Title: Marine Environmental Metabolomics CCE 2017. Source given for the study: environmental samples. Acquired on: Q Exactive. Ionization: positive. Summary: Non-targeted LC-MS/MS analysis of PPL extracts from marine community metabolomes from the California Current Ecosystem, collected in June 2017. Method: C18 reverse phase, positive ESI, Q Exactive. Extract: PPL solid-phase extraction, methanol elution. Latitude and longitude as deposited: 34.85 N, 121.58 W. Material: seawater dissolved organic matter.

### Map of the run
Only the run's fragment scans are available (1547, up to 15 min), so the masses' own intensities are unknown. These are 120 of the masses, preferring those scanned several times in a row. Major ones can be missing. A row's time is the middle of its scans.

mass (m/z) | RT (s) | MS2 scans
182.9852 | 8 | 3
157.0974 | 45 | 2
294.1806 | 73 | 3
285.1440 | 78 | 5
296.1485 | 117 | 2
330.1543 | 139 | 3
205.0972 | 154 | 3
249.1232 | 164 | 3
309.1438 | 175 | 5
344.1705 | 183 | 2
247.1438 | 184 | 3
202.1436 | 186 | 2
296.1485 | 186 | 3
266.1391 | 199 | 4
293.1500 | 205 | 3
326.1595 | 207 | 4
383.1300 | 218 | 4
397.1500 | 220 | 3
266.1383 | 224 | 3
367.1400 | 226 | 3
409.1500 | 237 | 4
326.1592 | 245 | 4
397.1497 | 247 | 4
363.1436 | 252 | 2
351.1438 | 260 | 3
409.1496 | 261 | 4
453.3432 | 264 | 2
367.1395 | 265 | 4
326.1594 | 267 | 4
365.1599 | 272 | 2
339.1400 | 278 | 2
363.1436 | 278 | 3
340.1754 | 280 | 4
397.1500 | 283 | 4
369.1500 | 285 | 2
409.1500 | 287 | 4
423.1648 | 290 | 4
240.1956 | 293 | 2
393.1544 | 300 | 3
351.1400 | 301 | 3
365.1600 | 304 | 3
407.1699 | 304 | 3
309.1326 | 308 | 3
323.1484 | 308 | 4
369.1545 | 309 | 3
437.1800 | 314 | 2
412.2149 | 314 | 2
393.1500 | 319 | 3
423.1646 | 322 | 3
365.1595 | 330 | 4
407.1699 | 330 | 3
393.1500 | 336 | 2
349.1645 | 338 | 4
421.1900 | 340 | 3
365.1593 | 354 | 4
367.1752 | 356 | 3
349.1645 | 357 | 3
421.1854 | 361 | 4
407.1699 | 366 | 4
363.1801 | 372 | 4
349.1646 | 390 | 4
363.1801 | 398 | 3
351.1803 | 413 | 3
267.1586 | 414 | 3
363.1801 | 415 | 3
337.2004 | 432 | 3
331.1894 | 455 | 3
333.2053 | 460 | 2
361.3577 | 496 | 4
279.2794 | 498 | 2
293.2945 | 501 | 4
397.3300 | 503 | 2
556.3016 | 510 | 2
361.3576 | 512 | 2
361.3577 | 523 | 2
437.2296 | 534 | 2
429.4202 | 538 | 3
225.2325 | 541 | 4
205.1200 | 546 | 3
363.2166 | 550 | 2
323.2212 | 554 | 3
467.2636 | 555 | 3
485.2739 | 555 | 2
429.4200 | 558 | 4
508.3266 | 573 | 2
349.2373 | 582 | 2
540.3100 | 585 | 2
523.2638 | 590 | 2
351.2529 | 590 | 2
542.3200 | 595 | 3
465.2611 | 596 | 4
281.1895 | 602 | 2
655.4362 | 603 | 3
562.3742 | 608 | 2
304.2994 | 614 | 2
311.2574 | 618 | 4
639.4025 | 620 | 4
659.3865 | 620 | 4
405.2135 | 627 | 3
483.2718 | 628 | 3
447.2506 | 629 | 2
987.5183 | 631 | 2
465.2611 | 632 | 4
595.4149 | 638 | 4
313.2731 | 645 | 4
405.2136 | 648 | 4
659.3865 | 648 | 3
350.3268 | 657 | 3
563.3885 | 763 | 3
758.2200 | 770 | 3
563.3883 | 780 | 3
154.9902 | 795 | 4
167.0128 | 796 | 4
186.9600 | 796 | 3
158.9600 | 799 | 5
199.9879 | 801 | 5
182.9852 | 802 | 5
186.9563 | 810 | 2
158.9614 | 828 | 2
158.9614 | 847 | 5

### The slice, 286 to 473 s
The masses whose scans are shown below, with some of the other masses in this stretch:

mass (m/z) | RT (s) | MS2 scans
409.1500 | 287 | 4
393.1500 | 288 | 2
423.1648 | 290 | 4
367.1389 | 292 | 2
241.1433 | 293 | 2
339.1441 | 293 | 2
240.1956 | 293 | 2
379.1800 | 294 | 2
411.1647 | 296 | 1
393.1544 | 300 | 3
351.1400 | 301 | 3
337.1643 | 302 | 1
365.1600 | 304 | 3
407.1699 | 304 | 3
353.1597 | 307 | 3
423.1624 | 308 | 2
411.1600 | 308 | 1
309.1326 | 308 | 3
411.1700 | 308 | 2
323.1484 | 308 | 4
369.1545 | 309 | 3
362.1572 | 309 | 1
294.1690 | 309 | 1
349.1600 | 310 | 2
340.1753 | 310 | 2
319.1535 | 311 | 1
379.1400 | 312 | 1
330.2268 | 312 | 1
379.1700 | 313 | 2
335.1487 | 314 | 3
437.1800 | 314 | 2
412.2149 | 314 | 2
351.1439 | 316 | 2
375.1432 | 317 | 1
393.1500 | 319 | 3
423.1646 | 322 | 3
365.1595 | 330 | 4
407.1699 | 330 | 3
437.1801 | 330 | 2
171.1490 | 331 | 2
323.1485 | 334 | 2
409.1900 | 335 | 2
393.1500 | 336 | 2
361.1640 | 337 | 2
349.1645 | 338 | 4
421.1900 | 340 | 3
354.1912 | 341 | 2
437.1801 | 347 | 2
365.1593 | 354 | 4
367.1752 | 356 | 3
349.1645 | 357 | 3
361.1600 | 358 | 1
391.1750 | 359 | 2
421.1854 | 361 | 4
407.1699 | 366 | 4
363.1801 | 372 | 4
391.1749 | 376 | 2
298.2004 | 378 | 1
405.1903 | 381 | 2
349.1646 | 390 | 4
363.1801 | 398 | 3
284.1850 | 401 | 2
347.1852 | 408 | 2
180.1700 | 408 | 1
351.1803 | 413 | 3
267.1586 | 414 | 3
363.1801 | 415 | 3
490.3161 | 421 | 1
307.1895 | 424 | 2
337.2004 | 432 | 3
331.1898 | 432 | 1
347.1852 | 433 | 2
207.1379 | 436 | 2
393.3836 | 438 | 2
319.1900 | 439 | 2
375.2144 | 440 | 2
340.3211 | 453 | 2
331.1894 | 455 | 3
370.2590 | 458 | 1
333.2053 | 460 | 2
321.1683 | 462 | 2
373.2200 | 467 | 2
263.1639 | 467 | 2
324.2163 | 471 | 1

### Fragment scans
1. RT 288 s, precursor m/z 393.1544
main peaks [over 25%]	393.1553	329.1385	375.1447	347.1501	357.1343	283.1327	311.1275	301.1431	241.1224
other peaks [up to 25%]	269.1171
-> Composition C20H25O8+; not identified further. Confidence 1.00.
Fragment ions: m/z 241.1224 C16H17O2+; m/z 269.1171 C17H17O3+; m/z 283.1327 C18H19O3+; m/z 301.1431 C18H21O4+; m/z 311.1275 C19H19O4+; m/z 329.1385 C19H21O5+; m/z 347.1501 C19H23O6+; m/z 357.1343 C20H21O6+; m/z 375.1447 C20H23O7+; m/z 393.1553 C20H25O8+ precursor

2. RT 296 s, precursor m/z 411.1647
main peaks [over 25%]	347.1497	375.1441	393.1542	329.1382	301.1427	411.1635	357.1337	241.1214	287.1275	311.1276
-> [M+H]+ of C20H26O9; a weak lead is Bruceine D, CC1=CC(=O)C(O)C2(C)C1CC1OC(=O)C(O)C3(O)C4(C)OCC13C2C(O)C4O or something close to it. Confidence 0.68.
Fragment ions: m/z 241.1214 C16H17O2+; m/z 287.1275 C17H19O4+; m/z 301.1427 C18H21O4+; m/z 311.1276 C19H19O4+; m/z 329.1382 C19H21O5+; m/z 347.1497 C19H23O6+; m/z 357.1337 C20H21O6+; m/z 375.1441 C20H23O7+; m/z 393.1542 C20H25O8+; m/z 411.1635 C20H27O9+ precursor

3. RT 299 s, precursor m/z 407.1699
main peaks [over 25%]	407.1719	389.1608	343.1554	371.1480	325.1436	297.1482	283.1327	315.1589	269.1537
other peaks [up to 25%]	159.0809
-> C21H27O8+; most likely C21H26O8 as [M+H]+. No structure assigned. Confidence 0.86.
Fragment ions: m/z 159.0809 C11H11O+; m/z 269.1537 C18H21O2+; m/z 283.1327 C18H19O3+; m/z 297.1482 C19H21O3+; m/z 315.1589 C19H23O4+; m/z 325.1436 C20H21O4+; m/z 343.1554 C20H23O5+; m/z 371.1480 C21H23O6+; m/z 389.1608 C21H25O7+; m/z 407.1719 C21H27O8+ precursor

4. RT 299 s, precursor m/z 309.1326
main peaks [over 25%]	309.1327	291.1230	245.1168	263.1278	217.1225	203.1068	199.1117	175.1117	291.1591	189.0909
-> C16H21O6+; most likely C16H20O6 as [M+H]+. No structure assigned. Confidence 0.94.
Fragment ions: m/z 175.1117 C12H15O+; m/z 189.0909 C12H13O2+; m/z 199.1117 C14H15O+; m/z 203.1068 C13H15O2+; m/z 217.1225 C14H17O2+; m/z 245.1168 C15H17O3+; m/z 263.1278 C15H19O4+; m/z 291.1230 C16H19O5+; m/z 309.1327 C16H21O6+ precursor

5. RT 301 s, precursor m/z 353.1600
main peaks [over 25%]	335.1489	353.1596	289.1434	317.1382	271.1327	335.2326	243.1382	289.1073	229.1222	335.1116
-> C18H25O7+; most likely C18H24O7 as [M+H]+. No structure assigned. Confidence 0.91.
Fragment ions: m/z 229.1222 C15H17O2+; m/z 243.1382 C16H19O2+; m/z 271.1327 C17H19O3+; m/z 289.1073 C16H17O5+; m/z 289.1434 C17H21O4+; m/z 317.1382 C18H21O5+; m/z 335.1489 C18H23O6+; m/z 353.1596 C18H25O7+ precursor

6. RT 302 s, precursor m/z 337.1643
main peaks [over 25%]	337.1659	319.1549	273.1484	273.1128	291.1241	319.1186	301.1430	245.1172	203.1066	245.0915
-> C18H25O6+; most likely C18H24O6 as [M+H]+. No structure assigned. Confidence 0.88.
Fragment ions: m/z 203.1066 C13H15O2+; m/z 245.1172 C15H17O3+; m/z 273.1128 C16H17O4+; m/z 273.1484 C17H21O3+; m/z 291.1241 C16H19O5+; m/z 301.1430 C18H21O4+; m/z 319.1549 C18H23O5+; m/z 337.1659 C18H25O6+ precursor

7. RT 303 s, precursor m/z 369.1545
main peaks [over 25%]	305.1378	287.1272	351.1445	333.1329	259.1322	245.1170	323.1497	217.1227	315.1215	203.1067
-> C18H25O8+; most likely C18H24O8 as [M+H]+. No structure assigned. Confidence 0.97.
Fragment ions: m/z 203.1067 C13H15O2+; m/z 217.1227 C14H17O2+; m/z 245.1170 C15H17O3+; m/z 259.1322 C16H19O3+; m/z 287.1272 C17H19O4+; m/z 305.1378 C17H21O5+; m/z 315.1215 C18H19O5+; m/z 323.1497 C17H23O6+; m/z 333.1329 C18H21O6+; m/z 351.1445 C18H23O7+

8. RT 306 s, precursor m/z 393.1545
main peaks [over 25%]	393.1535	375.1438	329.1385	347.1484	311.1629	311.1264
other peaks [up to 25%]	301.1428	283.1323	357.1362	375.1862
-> Elutes with scan 2, and the two masses fit one molecule, C20H26O9, as [M+H]+ there and [M+H-H2O]+ here. So this ion is probably C20H25O8+.
Fragment ions: m/z 283.1323 C18H19O3+; m/z 301.1428 C18H21O4+; m/z 329.1385 C19H21O5+; m/z 347.1484 C19H23O6+; m/z 375.1438 C20H23O7+; m/z 393.1535 C20H25O8+ precursor

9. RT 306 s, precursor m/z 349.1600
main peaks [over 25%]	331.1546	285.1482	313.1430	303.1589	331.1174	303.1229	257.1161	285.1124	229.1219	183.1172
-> No formula scored well. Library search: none.

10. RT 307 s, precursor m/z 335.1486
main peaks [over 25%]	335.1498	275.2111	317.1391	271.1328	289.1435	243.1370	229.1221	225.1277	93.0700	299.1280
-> Composition C18H23O6+; not identified further. Confidence 1.00.
Fragment ions: m/z 93.0700 C7H9+; m/z 225.1277 C16H17O+; m/z 229.1221 C15H17O2+; m/z 243.1370 C16H19O2+; m/z 271.1328 C17H19O3+; m/z 289.1435 C17H21O4+; m/z 299.1280 C18H19O4+; m/z 317.1391 C18H21O5+; m/z 335.1498 C18H23O6+ precursor

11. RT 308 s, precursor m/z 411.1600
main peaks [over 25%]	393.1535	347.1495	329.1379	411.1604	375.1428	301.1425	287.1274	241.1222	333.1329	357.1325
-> Likely metal adduct ion. Confidence 0.66.

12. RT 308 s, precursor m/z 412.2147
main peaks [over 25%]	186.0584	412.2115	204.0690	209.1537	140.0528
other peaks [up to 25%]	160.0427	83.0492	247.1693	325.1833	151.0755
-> Tentative formulas, best first: C21H34NO5S+ 0.63. If C21H34NO5S+: assigned product ions: 325.1833 C18H29O3S+, 247.1693 C16H23O2+, 209.1537 C13H21O2+, 204.0690 C8H14NO3S+, 186.0584 C8H12NO2S+, 160.0427 C6H10NO2S+, 151.0755 C9H11O2+, 140.0528 C7H10NS+, 83.0492 C5H7O+. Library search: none.

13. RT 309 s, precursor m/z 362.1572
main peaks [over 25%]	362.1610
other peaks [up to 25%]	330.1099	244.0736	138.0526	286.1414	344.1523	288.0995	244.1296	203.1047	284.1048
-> No formula scored well. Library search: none.

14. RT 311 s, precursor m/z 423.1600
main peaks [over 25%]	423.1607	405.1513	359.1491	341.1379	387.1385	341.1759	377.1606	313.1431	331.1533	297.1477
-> Likely calcium adduct ion: CaC16H33NO7S+. This scan alone may not settle the call. Confidence 0.80.

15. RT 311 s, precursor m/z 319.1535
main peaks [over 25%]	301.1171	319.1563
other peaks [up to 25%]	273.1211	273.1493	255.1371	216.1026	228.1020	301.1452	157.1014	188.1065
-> C18H23O5+; most likely C18H22O5 as [M+H]+. No structure assigned. Much of the strong signal is not assigned to this ion.

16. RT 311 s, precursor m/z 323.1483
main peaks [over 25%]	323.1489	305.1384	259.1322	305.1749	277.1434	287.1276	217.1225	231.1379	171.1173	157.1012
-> C17H23O6+; most likely C17H22O6 as [M+H]+. No structure assigned. Confidence 0.77.
Fragment ions: m/z 157.1012 C12H13+; m/z 171.1173 C13H15+; m/z 217.1225 C14H17O2+; m/z 231.1379 C15H19O2+; m/z 259.1322 C16H19O3+; m/z 277.1434 C16H21O4+; m/z 287.1276 C17H19O4+; m/z 305.1384 C17H21O5+; m/z 323.1489 C17H23O6+ precursor

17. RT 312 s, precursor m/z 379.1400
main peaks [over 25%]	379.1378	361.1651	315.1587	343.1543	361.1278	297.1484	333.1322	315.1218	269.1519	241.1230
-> Composition C19H23O8+; not identified further. Confidence 0.98.
Fragment ions: m/z 241.1230 C16H17O2+; m/z 315.1218 C18H19O5+; m/z 333.1322 C18H21O6+; m/z 361.1278 C19H21O7+; m/z 379.1378 C19H23O8+ precursor

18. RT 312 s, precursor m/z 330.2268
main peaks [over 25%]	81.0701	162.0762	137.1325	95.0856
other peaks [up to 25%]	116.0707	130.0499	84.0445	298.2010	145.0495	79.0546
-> C17H32NO5+; most likely C17H31NO5 as [M+H]+. No structure assigned. Confidence 0.74.
Fragment ions: m/z 81.0701 C6H9+; m/z 84.0445 C4H6NO+; m/z 95.0856 C7H11+; m/z 116.0707 C5H10NO2+; m/z 130.0499 C5H8NO3+; m/z 137.1325 C10H17+; m/z 145.0495 C6H9O4+; m/z 162.0762 C6H12NO4+; m/z 298.2010 C16H28NO4+

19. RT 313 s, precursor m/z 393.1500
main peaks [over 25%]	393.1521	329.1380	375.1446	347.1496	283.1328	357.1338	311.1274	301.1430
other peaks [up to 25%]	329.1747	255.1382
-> Likely calcium adduct ion: CaC15H31NO6S+. Confidence 0.52.

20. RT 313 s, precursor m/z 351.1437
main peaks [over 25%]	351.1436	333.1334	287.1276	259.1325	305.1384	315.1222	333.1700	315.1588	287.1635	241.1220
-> C18H23O7+; most likely C18H22O7 as [M+H]+. No structure assigned. Confidence 0.88.
Fragment ions: m/z 241.1220 C16H17O2+; m/z 259.1325 C16H19O3+; m/z 287.1276 C17H19O4+; m/z 305.1384 C17H21O5+; m/z 315.1222 C18H19O5+; m/z 333.1334 C18H21O6+; m/z 351.1436 C18H23O7+ precursor

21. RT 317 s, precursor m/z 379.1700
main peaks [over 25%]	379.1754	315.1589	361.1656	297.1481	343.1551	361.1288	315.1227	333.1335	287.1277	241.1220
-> Likely calcium adduct ion: CaC15H33NO5S+. Confidence 0.65.

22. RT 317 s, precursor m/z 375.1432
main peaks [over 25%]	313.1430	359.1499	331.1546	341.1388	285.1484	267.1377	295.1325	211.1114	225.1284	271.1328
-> Tentative composition C18H24NaO7+. This ion alone may not settle the call. Confidence 0.74.
Fragment ions: m/z 211.1114 C15H15O+; m/z 225.1284 C16H17O+; m/z 271.1328 C17H19O3+

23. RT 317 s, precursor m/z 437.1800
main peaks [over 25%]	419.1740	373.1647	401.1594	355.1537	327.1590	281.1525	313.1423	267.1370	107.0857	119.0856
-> C22H29O9+; most likely C22H28O9 as [M+H]+. No structure assigned. Confidence 0.84.
Fragment ions: m/z 107.0857 C8H11+; m/z 119.0856 C9H11+; m/z 267.1370 C18H19O2+; m/z 281.1525 C19H21O2+; m/z 313.1423 C19H21O4+; m/z 327.1590 C20H23O4+; m/z 355.1537 C21H23O5+; m/z 373.1647 C21H25O6+; m/z 401.1594 C22H25O7+

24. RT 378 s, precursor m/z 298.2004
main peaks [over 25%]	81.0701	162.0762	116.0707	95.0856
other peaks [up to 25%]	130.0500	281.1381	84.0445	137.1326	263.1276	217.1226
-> C16H28NO4+; most likely C16H27NO4 as [M+H]+. No structure assigned. Confidence 0.98. Class: Carboxylic acids and derivatives.
Chance of each structure for C16H27NO4 [M+H]+: COC(=O)CCC(NCC=C(C)CCC=C(C)C)C(=O)O (in silico): 0.16; not listed: 0.84
Fragment ions: m/z 81.0701 C6H9+; m/z 84.0445 C4H6NO+; m/z 95.0856 C7H11+; m/z 116.0707 C5H10NO2+; m/z 130.0500 C5H8NO3+; m/z 137.1326 C10H17+; m/z 162.0762 C6H12NO4+; m/z 217.1226 C14H17O2+

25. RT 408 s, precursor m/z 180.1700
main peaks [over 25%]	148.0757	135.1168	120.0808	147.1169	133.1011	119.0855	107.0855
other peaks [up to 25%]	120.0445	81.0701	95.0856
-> No formula scored well. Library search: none.

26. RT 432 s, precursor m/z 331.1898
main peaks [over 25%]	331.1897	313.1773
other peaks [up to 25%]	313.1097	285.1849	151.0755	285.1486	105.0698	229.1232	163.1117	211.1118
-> Composition C20H27O4+; not identified further. Confidence 0.95.
Fragment ions: m/z 105.0698 C8H9+; m/z 151.0755 C9H11O2+; m/z 163.1117 C11H15O+; m/z 211.1118 C15H15O+; m/z 229.1232 C15H17O2+; m/z 285.1486 C18H21O3+; m/z 285.1849 C19H25O2+; m/z 331.1897 C20H27O4+ precursor

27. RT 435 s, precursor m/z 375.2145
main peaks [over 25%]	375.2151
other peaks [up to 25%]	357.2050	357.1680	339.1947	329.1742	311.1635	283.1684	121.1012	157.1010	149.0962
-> Tentative composition C20H32NaO5+. Confidence 0.83.
Fragment ions: m/z 121.1012 C9H13+; m/z 149.0962 C10H13O+; m/z 157.1010 C12H13+; m/z 283.1684 C19H23O2+; m/z 357.2050 C20H30NaO4+; m/z 375.2151 C20H32NaO5+ precursor

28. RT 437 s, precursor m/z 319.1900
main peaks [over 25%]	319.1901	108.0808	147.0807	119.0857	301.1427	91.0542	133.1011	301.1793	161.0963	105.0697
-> Composition C19H27O4+; not identified further. Confidence 1.00.
Fragment ions: m/z 91.0542 C7H7+; m/z 105.0697 C8H9+; m/z 119.0857 C9H11+; m/z 147.0807 C10H11O+; m/z 161.0963 C11H13O+; m/z 301.1793 C19H25O3+; m/z 319.1901 C19H27O4+ precursor

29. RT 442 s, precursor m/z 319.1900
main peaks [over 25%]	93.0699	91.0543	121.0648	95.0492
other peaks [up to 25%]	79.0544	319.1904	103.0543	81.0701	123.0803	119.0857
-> Composition C19H27O4+; not identified further. Confidence 1.00.
Fragment ions: m/z 79.0544 C6H7+; m/z 81.0701 C6H9+; m/z 91.0543 C7H7+; m/z 93.0699 C7H9+; m/z 95.0492 C6H7O+; m/z 103.0543 C8H7+; m/z 119.0857 C9H11+; m/z 121.0648 C8H9O+; m/z 123.0803 C8H11O+; m/z 319.1904 C19H27O4+ precursor

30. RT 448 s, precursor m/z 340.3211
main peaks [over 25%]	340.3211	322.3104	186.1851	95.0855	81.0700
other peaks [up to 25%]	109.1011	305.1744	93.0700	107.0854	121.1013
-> Tentative composition C21H42NO2+. Confidence 0.79.
Fragment ions: m/z 81.0700 C6H9+; m/z 93.0700 C7H9+; m/z 95.0855 C7H11+; m/z 107.0854 C8H11+; m/z 109.1011 C8H13+; m/z 121.1013 C9H13+; m/z 186.1851 C11H24NO+; m/z 322.3104 C21H40NO+; m/z 340.3211 C21H42NO2+ precursor

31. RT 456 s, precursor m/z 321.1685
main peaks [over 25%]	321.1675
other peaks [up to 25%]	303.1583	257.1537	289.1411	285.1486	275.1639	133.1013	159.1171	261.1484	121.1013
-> Precursor loses H2O to 303.1583, 2 H2O to 285.1486, CH2O2 to 275.1639, CH2O2 + H2O to 257.1537. Fragments with one fitting formula: 159.1171 C12H15+, 121.1013 C9H13+. No formula scored well. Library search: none.

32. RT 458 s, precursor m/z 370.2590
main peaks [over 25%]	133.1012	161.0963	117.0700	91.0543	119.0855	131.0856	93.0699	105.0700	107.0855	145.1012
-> Composition C20H36NO5+; not identified further. Confidence 1.00.
Fragment ions: m/z 91.0543 C7H7+; m/z 93.0699 C7H9+; m/z 105.0700 C8H9+; m/z 107.0855 C8H11+; m/z 117.0700 C9H9+; m/z 119.0855 C9H11+; m/z 131.0856 C10H11+; m/z 161.0963 C11H13O+

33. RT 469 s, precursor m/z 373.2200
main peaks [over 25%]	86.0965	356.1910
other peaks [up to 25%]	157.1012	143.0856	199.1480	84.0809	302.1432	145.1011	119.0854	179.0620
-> Fragments with one fitting formula: 157.1012 C12H13+, 143.0856 C11H11+, 119.0854 C9H11+, 86.0965 C5H12N+, 84.0809 C5H10N+. No formula scored well. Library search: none.

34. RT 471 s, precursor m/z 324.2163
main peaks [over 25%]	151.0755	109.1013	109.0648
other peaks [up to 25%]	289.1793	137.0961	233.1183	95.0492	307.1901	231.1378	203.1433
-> Composition C18H30NO4+; not identified further. Confidence 1.00.
Fragment ions: m/z 95.0492 C6H7O+; m/z 109.0648 C7H9O+; m/z 109.1013 C8H13+; m/z 137.0961 C9H13O+; m/z 151.0755 C9H11O2+; m/z 203.1433 C14H19O+; m/z 231.1378 C15H19O2+; m/z 289.1793 C18H25O3+; m/z 307.1901 C18H27O4+

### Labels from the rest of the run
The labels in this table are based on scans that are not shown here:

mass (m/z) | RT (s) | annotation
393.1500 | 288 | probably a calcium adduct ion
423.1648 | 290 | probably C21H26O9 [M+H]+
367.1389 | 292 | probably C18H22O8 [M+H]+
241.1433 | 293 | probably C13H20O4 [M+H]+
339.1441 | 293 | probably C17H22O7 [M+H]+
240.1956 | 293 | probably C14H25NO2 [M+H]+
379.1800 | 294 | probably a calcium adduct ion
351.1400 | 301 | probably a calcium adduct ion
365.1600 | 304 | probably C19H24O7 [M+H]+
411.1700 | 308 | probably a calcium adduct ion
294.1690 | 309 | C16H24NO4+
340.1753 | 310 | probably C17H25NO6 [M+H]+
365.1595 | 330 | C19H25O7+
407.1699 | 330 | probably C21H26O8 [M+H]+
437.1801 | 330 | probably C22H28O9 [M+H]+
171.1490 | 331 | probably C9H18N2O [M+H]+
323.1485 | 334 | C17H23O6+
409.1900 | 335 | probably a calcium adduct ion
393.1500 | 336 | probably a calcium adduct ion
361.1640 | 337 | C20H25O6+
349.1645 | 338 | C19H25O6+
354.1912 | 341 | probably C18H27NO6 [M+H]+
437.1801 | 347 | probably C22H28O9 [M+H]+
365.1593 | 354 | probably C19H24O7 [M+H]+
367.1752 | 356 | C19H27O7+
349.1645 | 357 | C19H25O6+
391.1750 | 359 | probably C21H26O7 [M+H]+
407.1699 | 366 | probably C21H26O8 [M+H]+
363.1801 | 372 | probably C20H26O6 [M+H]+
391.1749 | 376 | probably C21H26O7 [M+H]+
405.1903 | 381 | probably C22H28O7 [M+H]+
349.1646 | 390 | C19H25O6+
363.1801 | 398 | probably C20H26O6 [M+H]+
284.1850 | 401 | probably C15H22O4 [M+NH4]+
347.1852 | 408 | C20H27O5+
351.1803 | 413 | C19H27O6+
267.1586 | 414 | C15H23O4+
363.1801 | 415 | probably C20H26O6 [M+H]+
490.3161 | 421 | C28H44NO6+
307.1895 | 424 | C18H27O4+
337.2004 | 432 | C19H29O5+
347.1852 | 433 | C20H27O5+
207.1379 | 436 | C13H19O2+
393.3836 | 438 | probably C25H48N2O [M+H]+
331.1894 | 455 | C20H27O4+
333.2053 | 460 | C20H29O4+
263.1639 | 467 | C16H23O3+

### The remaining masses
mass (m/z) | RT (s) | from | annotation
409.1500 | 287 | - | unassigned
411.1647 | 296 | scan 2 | tentatively Bruceine D or an isomer, C20H26O9 [M+H]+
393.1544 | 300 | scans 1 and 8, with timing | probably [M+H-H2O]+ of the molecule that gives 411.1647 (tentatively Bruceine D or an isomer)
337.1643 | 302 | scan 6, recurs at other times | probably C18H24O6 [M+H]+ (perhaps background, or a peak's tail)
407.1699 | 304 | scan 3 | probably C21H26O8 [M+H]+
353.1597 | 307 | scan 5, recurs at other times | probably C18H24O7 [M+H]+ (perhaps background, or a peak's tail)
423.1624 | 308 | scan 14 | probably a calcium adduct ion
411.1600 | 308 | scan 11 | probably a metal adduct ion
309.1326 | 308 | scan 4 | probably C16H20O6 [M+H]+
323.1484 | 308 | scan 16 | probably C17H22O6 [M+H]+
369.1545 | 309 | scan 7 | probably C18H24O8 [M+H]+
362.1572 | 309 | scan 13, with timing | probably [M+Na]+ of the molecule that gives 340.1753 (C17H25NO6)
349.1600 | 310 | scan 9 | unassigned
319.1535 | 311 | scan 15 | probably C18H22O5 [M+H]+ (the spectrum may be mixed)
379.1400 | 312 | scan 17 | C19H23O8+
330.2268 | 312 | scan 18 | probably C17H31NO5 [M+H]+
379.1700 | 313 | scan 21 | probably a calcium adduct ion
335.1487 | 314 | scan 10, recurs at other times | C18H23O6+ (perhaps background, or a peak's tail)
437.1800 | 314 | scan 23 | probably C22H28O9 [M+H]+
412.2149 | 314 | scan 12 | unassigned
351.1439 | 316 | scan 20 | probably C18H22O7 [M+H]+
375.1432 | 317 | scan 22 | tentatively C18H24NaO7+
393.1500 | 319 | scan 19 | probably a calcium adduct ion
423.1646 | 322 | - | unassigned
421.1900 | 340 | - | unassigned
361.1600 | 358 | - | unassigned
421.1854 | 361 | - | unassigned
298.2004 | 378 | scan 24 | probably C16H27NO4 [M+H]+
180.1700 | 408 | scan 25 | unassigned
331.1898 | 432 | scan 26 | C20H27O4+
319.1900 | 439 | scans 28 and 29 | C19H27O4+
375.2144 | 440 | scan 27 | tentatively C20H32NaO5+
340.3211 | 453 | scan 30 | tentatively C21H42NO2+
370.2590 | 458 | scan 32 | C20H36NO5+
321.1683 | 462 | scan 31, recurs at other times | unassigned (perhaps background, or a peak's tail)
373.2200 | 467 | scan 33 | unassigned
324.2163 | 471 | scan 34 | C18H30NO4+

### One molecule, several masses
- At 296 s, 2 masses probably come from one molecule, tentatively Bruceine D or an isomer (C20H26O9): 411.1647 [M+H]+ and 393.1544 [M+H-H2O]+.
- At 310 s, 2 masses probably come from one molecule, C17H25NO6: 340.1753 [M+H]+ and 362.1572 [M+Na]+.